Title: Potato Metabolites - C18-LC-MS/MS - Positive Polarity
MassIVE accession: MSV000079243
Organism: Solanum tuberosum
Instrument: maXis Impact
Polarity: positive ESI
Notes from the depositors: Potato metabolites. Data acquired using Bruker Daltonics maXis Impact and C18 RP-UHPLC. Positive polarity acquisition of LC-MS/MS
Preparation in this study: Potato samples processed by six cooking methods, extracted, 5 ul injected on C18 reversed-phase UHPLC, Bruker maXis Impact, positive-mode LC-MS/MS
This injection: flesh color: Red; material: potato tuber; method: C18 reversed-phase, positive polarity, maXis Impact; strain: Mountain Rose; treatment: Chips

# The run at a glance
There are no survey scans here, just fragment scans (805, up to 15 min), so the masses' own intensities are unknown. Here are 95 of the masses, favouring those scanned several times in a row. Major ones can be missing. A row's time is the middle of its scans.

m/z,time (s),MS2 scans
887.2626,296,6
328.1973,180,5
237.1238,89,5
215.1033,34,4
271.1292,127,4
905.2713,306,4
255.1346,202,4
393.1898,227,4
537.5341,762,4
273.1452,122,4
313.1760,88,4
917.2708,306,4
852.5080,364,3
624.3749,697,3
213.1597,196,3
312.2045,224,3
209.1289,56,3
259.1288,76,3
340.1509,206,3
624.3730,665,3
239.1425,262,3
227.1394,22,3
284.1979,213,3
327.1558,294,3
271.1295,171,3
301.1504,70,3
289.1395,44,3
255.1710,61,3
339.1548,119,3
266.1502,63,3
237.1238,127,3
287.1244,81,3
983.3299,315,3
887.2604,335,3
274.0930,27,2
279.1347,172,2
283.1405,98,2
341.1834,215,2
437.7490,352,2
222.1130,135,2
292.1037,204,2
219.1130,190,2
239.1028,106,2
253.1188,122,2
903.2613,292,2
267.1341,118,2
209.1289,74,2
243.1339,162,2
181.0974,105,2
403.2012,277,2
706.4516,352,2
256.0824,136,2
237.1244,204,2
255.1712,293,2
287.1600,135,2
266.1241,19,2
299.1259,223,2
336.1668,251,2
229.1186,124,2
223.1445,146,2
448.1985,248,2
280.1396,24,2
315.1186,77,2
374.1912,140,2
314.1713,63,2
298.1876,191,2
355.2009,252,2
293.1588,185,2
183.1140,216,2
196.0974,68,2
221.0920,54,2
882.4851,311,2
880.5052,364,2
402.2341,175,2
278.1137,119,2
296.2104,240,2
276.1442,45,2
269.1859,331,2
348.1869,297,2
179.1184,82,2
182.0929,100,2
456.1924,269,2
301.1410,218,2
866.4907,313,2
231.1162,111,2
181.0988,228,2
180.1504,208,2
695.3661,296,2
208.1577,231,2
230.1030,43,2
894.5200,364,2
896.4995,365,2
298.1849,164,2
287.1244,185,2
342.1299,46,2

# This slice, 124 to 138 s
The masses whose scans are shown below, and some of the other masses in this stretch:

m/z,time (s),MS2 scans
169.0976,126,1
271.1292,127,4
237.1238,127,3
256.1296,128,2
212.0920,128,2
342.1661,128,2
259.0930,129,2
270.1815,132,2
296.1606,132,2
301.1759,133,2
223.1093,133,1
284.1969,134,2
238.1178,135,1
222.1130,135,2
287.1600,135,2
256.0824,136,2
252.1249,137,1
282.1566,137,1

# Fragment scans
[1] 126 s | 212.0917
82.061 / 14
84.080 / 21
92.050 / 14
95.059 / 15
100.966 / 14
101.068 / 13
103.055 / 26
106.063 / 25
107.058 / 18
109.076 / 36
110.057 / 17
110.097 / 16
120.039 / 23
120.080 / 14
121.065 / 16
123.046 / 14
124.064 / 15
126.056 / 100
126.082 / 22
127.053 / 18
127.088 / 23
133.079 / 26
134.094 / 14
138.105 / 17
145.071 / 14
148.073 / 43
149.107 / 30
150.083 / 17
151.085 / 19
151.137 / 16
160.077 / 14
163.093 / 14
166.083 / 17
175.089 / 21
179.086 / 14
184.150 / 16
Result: Ion C10H14NO4+, likely [M+H]+ of C10H13NO4; structure open.

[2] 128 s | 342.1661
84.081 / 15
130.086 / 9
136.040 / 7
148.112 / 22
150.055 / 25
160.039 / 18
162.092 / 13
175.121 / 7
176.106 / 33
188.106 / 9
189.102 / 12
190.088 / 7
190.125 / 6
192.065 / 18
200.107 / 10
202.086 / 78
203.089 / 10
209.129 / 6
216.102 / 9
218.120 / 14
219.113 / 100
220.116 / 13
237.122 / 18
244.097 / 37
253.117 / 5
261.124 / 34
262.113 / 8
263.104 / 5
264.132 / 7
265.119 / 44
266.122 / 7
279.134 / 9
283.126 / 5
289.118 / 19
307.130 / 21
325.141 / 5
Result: Ion formula probably C15H24N3O6+. Confidence 0.61.
Peaks:
  m/z 84.081 C5H10N+
  m/z 130.086 C6H12NO2+
  m/z 136.040 C7H6NO2+
  m/z 148.112 C10H14N+
  m/z 150.055 C8H8NO2+
  m/z 160.039 C9H6NO2+
  m/z 162.092 C10H12NO+
  m/z 176.106 C11H14NO+
  m/z 188.106 C12H14NO+
  m/z 189.102 C11H13N2O+
  m/z 192.065 C10H10NO3+
  m/z 200.107 C13H14NO+
  m/z 202.086 C12H12NO2+
  m/z 209.129 C11H17N2O2+
  m/z 216.102 C13H14NO2+
  m/z 219.113 C12H15N2O2+
  m/z 237.122 C12H17N2O3+
  m/z 244.097 C14H14NO3+
  m/z 253.117 C12H17N2O4+ (loss of C3H7NO2)
  m/z 261.124 C14H17N2O3+
  m/z 263.104 C13H15N2O4+
  m/z 264.132 C13H18N3O3+ (loss of C2H6O3)
  m/z 265.119 C13H17N2O4+ (loss of C2H7NO2)
  m/z 279.134 C14H19N2O4+ (loss of CH5NO2)
  m/z 289.118 C15H17N2O4+ (loss of 2 H2O + NH3)
  m/z 307.130 C15H19N2O5+ (loss of H2O + NH3)
  m/z 325.141 C15H21N2O6+ (loss of NH3)

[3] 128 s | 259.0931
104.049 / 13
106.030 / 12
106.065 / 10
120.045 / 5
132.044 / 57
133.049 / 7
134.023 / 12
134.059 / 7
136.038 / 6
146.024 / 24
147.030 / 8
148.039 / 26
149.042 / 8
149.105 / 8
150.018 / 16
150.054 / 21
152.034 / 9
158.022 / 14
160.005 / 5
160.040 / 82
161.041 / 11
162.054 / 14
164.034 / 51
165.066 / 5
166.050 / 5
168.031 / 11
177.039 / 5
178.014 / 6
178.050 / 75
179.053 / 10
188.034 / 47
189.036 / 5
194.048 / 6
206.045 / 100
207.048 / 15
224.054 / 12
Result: Composition C10H15N2O6+; not identified further. Confidence 0.99.
Peaks:
  m/z 104.049 C7H6N+
  m/z 106.065 C7H8N+
  m/z 120.045 C7H6NO+
  m/z 132.044 C8H6NO+
  m/z 134.023 C7H4NO2+
  m/z 148.039 C8H6NO2+
  m/z 150.018 C7H4NO3+
  m/z 150.054 C8H8NO2+
  m/z 152.034 C7H6NO3+
  m/z 160.040 C9H6NO2+
  m/z 162.054 C9H8NO2+
  m/z 164.034 C8H6NO3+
  m/z 165.066 C8H9N2O2+ (loss of C2H6O4)
  m/z 166.050 C8H8NO3+ (loss of C2H7NO3)
  m/z 177.039 C6H9O6+ (loss of C4H6N2)
  m/z 178.050 C9H8NO3+
  m/z 188.034 C10H6NO3+
  m/z 206.045 C10H8NO4+ (loss of 2 H2O + NH3)
  m/z 224.054 C10H10NO5+ (loss of H2O + NH3)

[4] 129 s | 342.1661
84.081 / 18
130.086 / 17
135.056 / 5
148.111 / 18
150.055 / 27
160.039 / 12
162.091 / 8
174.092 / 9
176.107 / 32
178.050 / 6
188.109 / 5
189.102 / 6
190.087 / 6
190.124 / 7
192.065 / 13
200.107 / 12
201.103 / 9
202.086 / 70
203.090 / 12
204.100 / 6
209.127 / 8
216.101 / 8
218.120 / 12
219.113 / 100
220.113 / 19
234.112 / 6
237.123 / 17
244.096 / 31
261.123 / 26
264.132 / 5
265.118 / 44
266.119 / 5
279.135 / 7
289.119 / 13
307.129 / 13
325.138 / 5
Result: Ion formula probably C15H24N3O6+. Confidence 0.61.
Peaks:
  m/z 84.081 C5H10N+
  m/z 130.086 C6H12NO2+
  m/z 135.056 C7H7N2O+
  m/z 150.055 C8H8NO2+
  m/z 160.039 C9H6NO2+
  m/z 162.091 C10H12NO+
  m/z 174.092 C11H12NO+
  m/z 176.107 C11H14NO+
  m/z 178.050 C9H8NO3+
  m/z 189.102 C11H13N2O+
  m/z 190.087 C11H12NO2+
  m/z 190.124 C12H16NO+
  m/z 192.065 C10H10NO3+
  m/z 200.107 C13H14NO+
  m/z 201.103 C12H13N2O+
  m/z 202.086 C12H12NO2+
  m/z 204.100 C12H14NO2+
  m/z 209.127 C11H17N2O2+
  m/z 216.101 C13H14NO2+
  m/z 219.113 C12H15N2O2+
  m/z 234.112 C13H16NO3+
  m/z 237.123 C12H17N2O3+
  m/z 244.096 C14H14NO3+
  m/z 261.123 C14H17N2O3+
  m/z 265.118 C13H17N2O4+ (loss of C2H7NO2)
  m/z 279.135 C14H19N2O4+ (loss of CH5NO2)
  m/z 289.119 C15H17N2O4+ (loss of 2 H2O + NH3)
  m/z 307.129 C15H19N2O5+ (loss of H2O + NH3)
  m/z 325.138 C15H21N2O6+ (loss of NH3)

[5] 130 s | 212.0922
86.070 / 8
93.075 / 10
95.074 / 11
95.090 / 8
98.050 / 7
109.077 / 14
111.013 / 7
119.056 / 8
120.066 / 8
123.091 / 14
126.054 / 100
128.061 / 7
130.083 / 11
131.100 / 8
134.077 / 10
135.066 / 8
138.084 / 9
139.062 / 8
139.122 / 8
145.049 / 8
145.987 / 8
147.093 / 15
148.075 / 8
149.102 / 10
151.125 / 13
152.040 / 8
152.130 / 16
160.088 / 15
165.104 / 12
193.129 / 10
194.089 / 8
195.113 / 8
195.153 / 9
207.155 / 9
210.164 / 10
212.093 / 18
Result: Ion formula probably C10H14NO4+. Some main peaks are unassigned, so the spectrum may be mixed.

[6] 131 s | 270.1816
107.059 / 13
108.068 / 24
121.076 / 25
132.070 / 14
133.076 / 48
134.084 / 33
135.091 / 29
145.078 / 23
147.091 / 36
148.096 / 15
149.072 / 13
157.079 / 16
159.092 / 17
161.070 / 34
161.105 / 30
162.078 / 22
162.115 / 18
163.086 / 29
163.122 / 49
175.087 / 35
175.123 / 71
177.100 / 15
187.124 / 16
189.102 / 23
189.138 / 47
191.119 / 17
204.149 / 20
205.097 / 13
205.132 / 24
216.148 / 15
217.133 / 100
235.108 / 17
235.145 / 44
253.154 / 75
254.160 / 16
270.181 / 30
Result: Ion formula probably C13H24N3O3+. Confidence 0.51.
Peaks:
  m/z 108.068 C6H8N2+•
  m/z 121.076 C7H9N2+
  m/z 133.076 C8H9N2+
  m/z 134.084 C8H10N2+•
  m/z 159.092 C10H11N2+
  m/z 162.115 C10H14N2+•
  m/z 163.122 C10H15N2+
  m/z 175.087 C10H11N2O+
  m/z 175.123 C11H15N2+
  m/z 187.124 C12H15N2+
  m/z 189.102 C11H13N2O+
  m/z 189.138 C12H17N2+
  m/z 191.119 C11H15N2O+
  m/z 204.149 C12H18N3+
  m/z 205.132 C12H17N2O+
  m/z 216.148 C13H18N3+ (loss of 3 H2O)
  m/z 217.133 C13H17N2O+ (loss of 2 H2O + NH3)
  m/z 235.145 C13H19N2O2+ (loss of H2O + NH3)
  m/z 253.154 C13H21N2O3+ (loss of NH3)
  m/z 270.181 C13H24N3O3+ precursor

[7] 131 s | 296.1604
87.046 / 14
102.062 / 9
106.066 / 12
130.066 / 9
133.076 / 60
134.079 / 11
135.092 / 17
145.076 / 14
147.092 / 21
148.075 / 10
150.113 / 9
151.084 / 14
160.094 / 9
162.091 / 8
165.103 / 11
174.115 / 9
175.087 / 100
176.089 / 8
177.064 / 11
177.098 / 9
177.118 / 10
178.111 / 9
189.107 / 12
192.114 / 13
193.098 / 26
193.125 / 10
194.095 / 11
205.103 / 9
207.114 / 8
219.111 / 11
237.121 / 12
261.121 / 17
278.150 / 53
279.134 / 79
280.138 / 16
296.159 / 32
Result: Ion C14H22N3O4+, likely [M+H]+ of C14H21N3O4; structure open. Confidence 0.83.
Peaks:
  m/z 130.066 C9H8N+
  m/z 133.076 C8H9N2+
  m/z 145.076 C9H9N2+
  m/z 148.075 C9H10NO+
  m/z 150.113 C6H16NO3+
  m/z 162.091 C10H12NO+
  m/z 165.103 C9H13N2O+
  m/z 175.087 C10H11N2O+
  m/z 193.098 C10H13N2O2+
  m/z 194.095 C11H14O3+•
  m/z 207.114 C11H15N2O2+ (loss of C3H7NO2)
  m/z 278.150 C14H20N3O3+ (loss of H2O)
  m/z 279.134 C14H19N2O4+ (loss of NH3)
  m/z 296.159 C14H22N3O4+ precursor

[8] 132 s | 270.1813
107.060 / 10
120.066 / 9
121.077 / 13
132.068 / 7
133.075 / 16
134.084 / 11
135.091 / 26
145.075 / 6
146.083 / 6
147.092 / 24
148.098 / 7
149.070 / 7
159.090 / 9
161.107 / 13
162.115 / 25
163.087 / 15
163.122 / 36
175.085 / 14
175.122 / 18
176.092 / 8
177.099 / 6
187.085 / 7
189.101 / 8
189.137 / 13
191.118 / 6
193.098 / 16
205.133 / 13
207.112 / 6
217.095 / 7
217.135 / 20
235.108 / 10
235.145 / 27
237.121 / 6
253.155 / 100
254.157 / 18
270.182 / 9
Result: Ion formula probably C13H24N3O3+. Confidence 0.51.
Peaks:
  m/z 107.060 C6H7N2+
  m/z 120.066 C4H10NO3+
  m/z 121.077 C7H9N2+
  m/z 133.075 C8H9N2+
  m/z 134.084 C8H10N2+•
  m/z 145.075 C9H9N2+
  m/z 161.107 C10H13N2+
  m/z 162.115 C10H14N2+•
  m/z 163.122 C10H15N2+
  m/z 175.085 C10H11N2O+
  m/z 175.122 C11H15N2+
  m/z 189.137 C12H17N2+
  m/z 191.118 C11H15N2O+
  m/z 193.098 C10H13N2O2+
  m/z 205.133 C12H17N2O+
  m/z 207.112 C11H15N2O2+
  m/z 217.135 C13H17N2O+ (loss of 2 H2O + NH3)
  m/z 235.145 C13H19N2O2+ (loss of H2O + NH3)
  m/z 253.155 C13H21N2O3+ (loss of NH3)
  m/z 270.182 C13H24N3O3+ precursor

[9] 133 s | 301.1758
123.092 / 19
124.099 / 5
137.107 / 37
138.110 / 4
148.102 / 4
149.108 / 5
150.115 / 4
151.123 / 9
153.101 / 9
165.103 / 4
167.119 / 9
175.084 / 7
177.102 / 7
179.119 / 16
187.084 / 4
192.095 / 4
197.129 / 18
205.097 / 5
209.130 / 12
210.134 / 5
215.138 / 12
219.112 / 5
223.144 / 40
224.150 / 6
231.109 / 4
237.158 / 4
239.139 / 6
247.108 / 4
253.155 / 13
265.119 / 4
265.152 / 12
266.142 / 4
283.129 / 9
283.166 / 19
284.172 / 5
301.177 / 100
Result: Formula only (level 4): C14H24N2O5, [M+H]+.
Peaks:
  m/z 123.092 C7H11N2+
  m/z 137.107 C8H13N2+
  m/z 149.108 C9H13N2+
  m/z 150.115 C9H14N2+•
  m/z 151.123 C9H15N2+
  m/z 153.101 C8H13N2O+
  m/z 165.103 C9H13N2O+
  m/z 197.129 C10H17N2O2+
  m/z 205.097 C11H13N2O2+
  m/z 209.130 C11H17N2O2+ (loss of C3H8O3)
  m/z 215.138 C10H19N2O3+ (loss of C4H6O2)
  m/z 219.112 C12H15N2O2+
  m/z 223.144 C12H19N2O2+ (loss of C2H6O3)
  m/z 224.150 C9H22NO5+ (loss of C5H3N)
  m/z 237.158 C13H21N2O2+ (loss of CH2O2 + H2O)
  m/z 239.139 C12H19N2O3+ (loss of C2H6O2)
  m/z 253.155 C13H21N2O3+ (loss of CH4O2)
  m/z 265.152 C14H21N2O3+ (loss of 2 H2O)
  m/z 283.166 C14H23N2O4+ (loss of H2O)
  m/z 284.172 C14H24N2O4+•
  m/z 301.177 C14H25N2O5+ precursor

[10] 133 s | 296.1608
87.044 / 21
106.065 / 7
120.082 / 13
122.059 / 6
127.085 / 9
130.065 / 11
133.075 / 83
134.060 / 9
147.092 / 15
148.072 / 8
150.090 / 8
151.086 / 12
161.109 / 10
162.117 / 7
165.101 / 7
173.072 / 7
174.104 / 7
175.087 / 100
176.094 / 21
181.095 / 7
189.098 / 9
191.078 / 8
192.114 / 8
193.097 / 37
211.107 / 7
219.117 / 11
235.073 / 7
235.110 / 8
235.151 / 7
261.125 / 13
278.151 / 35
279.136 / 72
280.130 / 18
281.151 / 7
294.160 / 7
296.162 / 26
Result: Ion C14H22N3O4+, likely [M+H]+ of C14H21N3O4; structure open. A better scan would help confirm this. Confidence 0.77.
Peaks:
  m/z 87.044 C4H7O2+
  m/z 106.065 C7H8N+
  m/z 130.065 C9H8N+
  m/z 133.075 C8H9N2+
  m/z 134.060 C8H8NO+
  m/z 148.072 C4H10N3O3+
  m/z 151.086 C8H11N2O+
  m/z 175.087 C10H11N2O+
  m/z 176.094 C10H12N2O+•
  m/z 192.114 C10H14N3O+
  m/z 193.097 C10H13N2O2+
  m/z 211.107 C10H15N2O3+ (loss of C4H7NO)
  m/z 261.125 C14H17N2O3+ (loss of H2O + NH3)
  m/z 278.151 C14H20N3O3+ (loss of H2O)
  m/z 279.136 C14H19N2O4+ (loss of NH3)
  m/z 280.130 C13H18N3O4+ (loss of CH4)

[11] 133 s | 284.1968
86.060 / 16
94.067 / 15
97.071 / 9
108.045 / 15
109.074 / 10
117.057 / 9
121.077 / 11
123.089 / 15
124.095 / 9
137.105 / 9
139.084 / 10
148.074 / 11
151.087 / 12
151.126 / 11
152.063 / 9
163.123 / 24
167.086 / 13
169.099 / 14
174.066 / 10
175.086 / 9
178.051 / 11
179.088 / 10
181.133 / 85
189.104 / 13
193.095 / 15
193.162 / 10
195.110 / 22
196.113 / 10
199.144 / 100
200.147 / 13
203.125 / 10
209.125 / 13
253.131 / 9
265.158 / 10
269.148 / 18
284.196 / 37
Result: Ion formula probably C14H26N3O3+. Confidence 0.54.
Peaks:
  m/z 86.060 C4H8NO+
  m/z 108.045 C6H6NO+
  m/z 121.077 C7H9N2+
  m/z 151.087 C8H11N2O+
  m/z 163.123 C10H15N2+
  m/z 181.133 C10H17N2O+
  m/z 199.144 C10H19N2O2+ (loss of C4H7NO)
  m/z 284.196 C14H26N3O3+ precursor

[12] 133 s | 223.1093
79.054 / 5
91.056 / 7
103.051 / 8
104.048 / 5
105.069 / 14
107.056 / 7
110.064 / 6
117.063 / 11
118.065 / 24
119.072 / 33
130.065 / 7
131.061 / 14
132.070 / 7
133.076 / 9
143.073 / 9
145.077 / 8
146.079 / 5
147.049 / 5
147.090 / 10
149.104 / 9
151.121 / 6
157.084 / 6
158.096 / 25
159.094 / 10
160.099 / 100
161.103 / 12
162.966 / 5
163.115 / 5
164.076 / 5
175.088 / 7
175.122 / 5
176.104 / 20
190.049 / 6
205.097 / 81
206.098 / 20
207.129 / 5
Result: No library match. Formula candidates: C11H15N2O3+ 0.26. Precursor loses CH2O2 + H2O to 159.094. Low-mass fragments fit 158.096 C11H12N+.

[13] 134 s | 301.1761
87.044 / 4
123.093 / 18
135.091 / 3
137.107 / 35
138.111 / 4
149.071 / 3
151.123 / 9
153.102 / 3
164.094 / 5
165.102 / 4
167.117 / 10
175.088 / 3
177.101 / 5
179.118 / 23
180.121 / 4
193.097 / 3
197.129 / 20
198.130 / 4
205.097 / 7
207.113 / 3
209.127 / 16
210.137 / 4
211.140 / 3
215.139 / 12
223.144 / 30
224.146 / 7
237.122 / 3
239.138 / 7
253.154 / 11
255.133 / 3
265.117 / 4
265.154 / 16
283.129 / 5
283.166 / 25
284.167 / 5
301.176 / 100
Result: Formula only (level 4): C14H24N2O5, [M+H]+.
Peaks:
  m/z 87.044 C4H7O2+
  m/z 123.093 C7H11N2+
  m/z 137.107 C8H13N2+
  m/z 149.071 C8H9N2O+
  m/z 151.123 C9H15N2+
  m/z 153.102 C8H13N2O+
  m/z 164.094 C9H12N2O+•
  m/z 165.102 C9H13N2O+
  m/z 167.117 C9H15N2O+
  m/z 179.118 C10H15N2O+
  m/z 197.129 C10H17N2O2+
  m/z 205.097 C11H13N2O2+
  m/z 207.113 C11H15N2O2+
  m/z 209.127 C11H17N2O2+ (loss of C3H8O3)
  m/z 210.137 C11H18N2O2+•
  m/z 215.139 C10H19N2O3+ (loss of C4H6O2)
  m/z 223.144 C12H19N2O2+ (loss of C2H6O3)
  m/z 237.122 C12H17N2O3+
  m/z 239.138 C12H19N2O3+ (loss of C2H6O2)
  m/z 253.154 C13H21N2O3+ (loss of CH4O2)
  m/z 255.133 C12H19N2O4+ (loss of C2H6O)
  m/z 265.154 C14H21N2O3+ (loss of 2 H2O)
  m/z 283.166 C14H23N2O4+ (loss of H2O)
  m/z 301.176 C14H25N2O5+ precursor

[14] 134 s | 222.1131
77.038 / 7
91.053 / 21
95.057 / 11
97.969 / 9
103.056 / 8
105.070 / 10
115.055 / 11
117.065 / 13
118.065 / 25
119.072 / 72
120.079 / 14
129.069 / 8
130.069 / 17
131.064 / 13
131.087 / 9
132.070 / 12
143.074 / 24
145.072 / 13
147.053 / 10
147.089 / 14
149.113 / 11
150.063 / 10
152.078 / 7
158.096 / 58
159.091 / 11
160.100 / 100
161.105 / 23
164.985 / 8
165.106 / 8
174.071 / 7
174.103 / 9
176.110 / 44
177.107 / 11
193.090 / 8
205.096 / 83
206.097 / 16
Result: Ion C12H16NO3+, likely [M+H]+ of C12H15NO3; structure open.

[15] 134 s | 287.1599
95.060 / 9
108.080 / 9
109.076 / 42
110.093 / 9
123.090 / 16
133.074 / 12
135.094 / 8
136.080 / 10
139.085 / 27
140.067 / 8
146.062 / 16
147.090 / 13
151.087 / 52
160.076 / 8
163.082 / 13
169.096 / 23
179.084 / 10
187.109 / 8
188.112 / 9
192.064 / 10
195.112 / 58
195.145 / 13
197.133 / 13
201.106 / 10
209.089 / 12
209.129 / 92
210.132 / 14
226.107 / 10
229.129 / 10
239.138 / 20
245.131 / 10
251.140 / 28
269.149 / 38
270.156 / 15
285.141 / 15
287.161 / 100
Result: Ion C13H23N2O5+; neutral C13H22N2O5, RDBE 4; structure open.
Peaks:
  m/z 95.060 C5H7N2+
  m/z 108.080 C7H10N+
  m/z 109.076 C6H9N2+
  m/z 123.090 C7H11N2+
  m/z 151.087 C8H11N2O+
  m/z 160.076 C10H10NO+
  m/z 169.096 C8H13N2O2+
  m/z 187.109 C8H15N2O3+
  m/z 192.064 C10H10NO3+
  m/z 195.112 C10H15N2O2+ (loss of C3H8O3)
  m/z 209.129 C11H17N2O2+ (loss of C2H6O3)
  m/z 226.107 C11H16NO4+ (loss of C2H7NO)
  m/z 239.138 C12H19N2O3+ (loss of CH4O2)
  m/z 251.140 C13H19N2O3+ (loss of 2 H2O)
  m/z 269.149 C13H21N2O4+ (loss of H2O)
  m/z 270.156 C13H22N2O4+•
  m/z 287.161 C13H23N2O5+ precursor

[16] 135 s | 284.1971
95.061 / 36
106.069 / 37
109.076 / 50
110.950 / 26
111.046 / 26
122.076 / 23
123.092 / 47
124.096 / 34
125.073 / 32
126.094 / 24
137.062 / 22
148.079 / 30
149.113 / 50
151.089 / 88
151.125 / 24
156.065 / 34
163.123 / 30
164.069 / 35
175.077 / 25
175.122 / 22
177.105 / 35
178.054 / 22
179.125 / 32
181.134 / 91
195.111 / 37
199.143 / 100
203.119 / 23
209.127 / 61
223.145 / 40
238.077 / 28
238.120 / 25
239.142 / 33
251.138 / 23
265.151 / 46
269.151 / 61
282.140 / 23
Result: Ion formula probably C14H26N3O3+. A better scan would help confirm this. Some main peaks are unassigned, so the spectrum may be mixed.

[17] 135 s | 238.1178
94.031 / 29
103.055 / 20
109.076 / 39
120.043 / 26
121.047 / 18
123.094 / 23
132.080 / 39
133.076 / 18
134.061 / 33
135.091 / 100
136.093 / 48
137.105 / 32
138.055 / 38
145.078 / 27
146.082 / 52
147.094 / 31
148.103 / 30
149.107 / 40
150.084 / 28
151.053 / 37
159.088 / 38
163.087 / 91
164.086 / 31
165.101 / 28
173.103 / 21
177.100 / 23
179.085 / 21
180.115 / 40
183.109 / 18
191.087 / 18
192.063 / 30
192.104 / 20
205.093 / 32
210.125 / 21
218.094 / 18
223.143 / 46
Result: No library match. Formula candidates: C11H16N3O3+ 0.22. Precursor loses C2H5NO2 to 163.087, C5H7NO3 to 109.076. Low-mass fragments fit 146.082 C6H12NO3+, 109.076 C6H9N2+, 103.055 C8H7+.

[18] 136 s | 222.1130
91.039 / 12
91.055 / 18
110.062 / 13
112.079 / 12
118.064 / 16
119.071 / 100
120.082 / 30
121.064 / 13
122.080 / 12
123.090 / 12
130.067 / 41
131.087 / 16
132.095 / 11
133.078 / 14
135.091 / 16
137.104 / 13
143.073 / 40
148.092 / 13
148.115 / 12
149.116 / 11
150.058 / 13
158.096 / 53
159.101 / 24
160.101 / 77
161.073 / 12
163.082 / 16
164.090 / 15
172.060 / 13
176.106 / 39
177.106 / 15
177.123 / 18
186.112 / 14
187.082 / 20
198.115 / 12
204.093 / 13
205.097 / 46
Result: Ion C12H16NO3+, likely [M+H]+ of C12H15NO3; structure open.

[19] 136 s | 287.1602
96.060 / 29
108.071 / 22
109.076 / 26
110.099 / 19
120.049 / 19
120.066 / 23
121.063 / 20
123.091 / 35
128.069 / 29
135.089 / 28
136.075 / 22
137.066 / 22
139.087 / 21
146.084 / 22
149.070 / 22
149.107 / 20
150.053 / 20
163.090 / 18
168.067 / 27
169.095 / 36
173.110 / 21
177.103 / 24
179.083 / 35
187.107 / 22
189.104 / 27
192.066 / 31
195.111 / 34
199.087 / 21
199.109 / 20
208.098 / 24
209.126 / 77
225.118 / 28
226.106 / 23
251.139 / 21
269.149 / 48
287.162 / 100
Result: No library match. Formula: undetermined. Precursor loses H2O to 269.149, 2 H2O to 251.139. Low-mass fragments fit 149.107 C9H13N2+, 139.087 C7H11N2O+, 109.076 C6H9N2+.

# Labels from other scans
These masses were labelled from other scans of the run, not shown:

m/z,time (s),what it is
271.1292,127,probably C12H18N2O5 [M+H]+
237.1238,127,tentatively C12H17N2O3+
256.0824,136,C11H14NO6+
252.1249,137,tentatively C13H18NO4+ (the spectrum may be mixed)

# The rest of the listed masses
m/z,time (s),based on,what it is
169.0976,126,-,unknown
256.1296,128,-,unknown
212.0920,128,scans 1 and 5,probably C10H13NO4 [M+H]+
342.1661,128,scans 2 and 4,tentatively C15H24N3O6+
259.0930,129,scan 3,C10H15N2O6+
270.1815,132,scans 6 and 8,tentatively C13H24N3O3+
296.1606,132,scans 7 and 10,probably C14H21N3O4 [M+H]+
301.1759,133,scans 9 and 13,probably C14H24N2O5 [M+H]+
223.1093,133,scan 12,unknown
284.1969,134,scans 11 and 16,tentatively C14H26N3O3+
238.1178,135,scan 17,unknown
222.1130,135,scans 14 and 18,probably C12H15NO3 [M+H]+
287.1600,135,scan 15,C13H23N2O5+
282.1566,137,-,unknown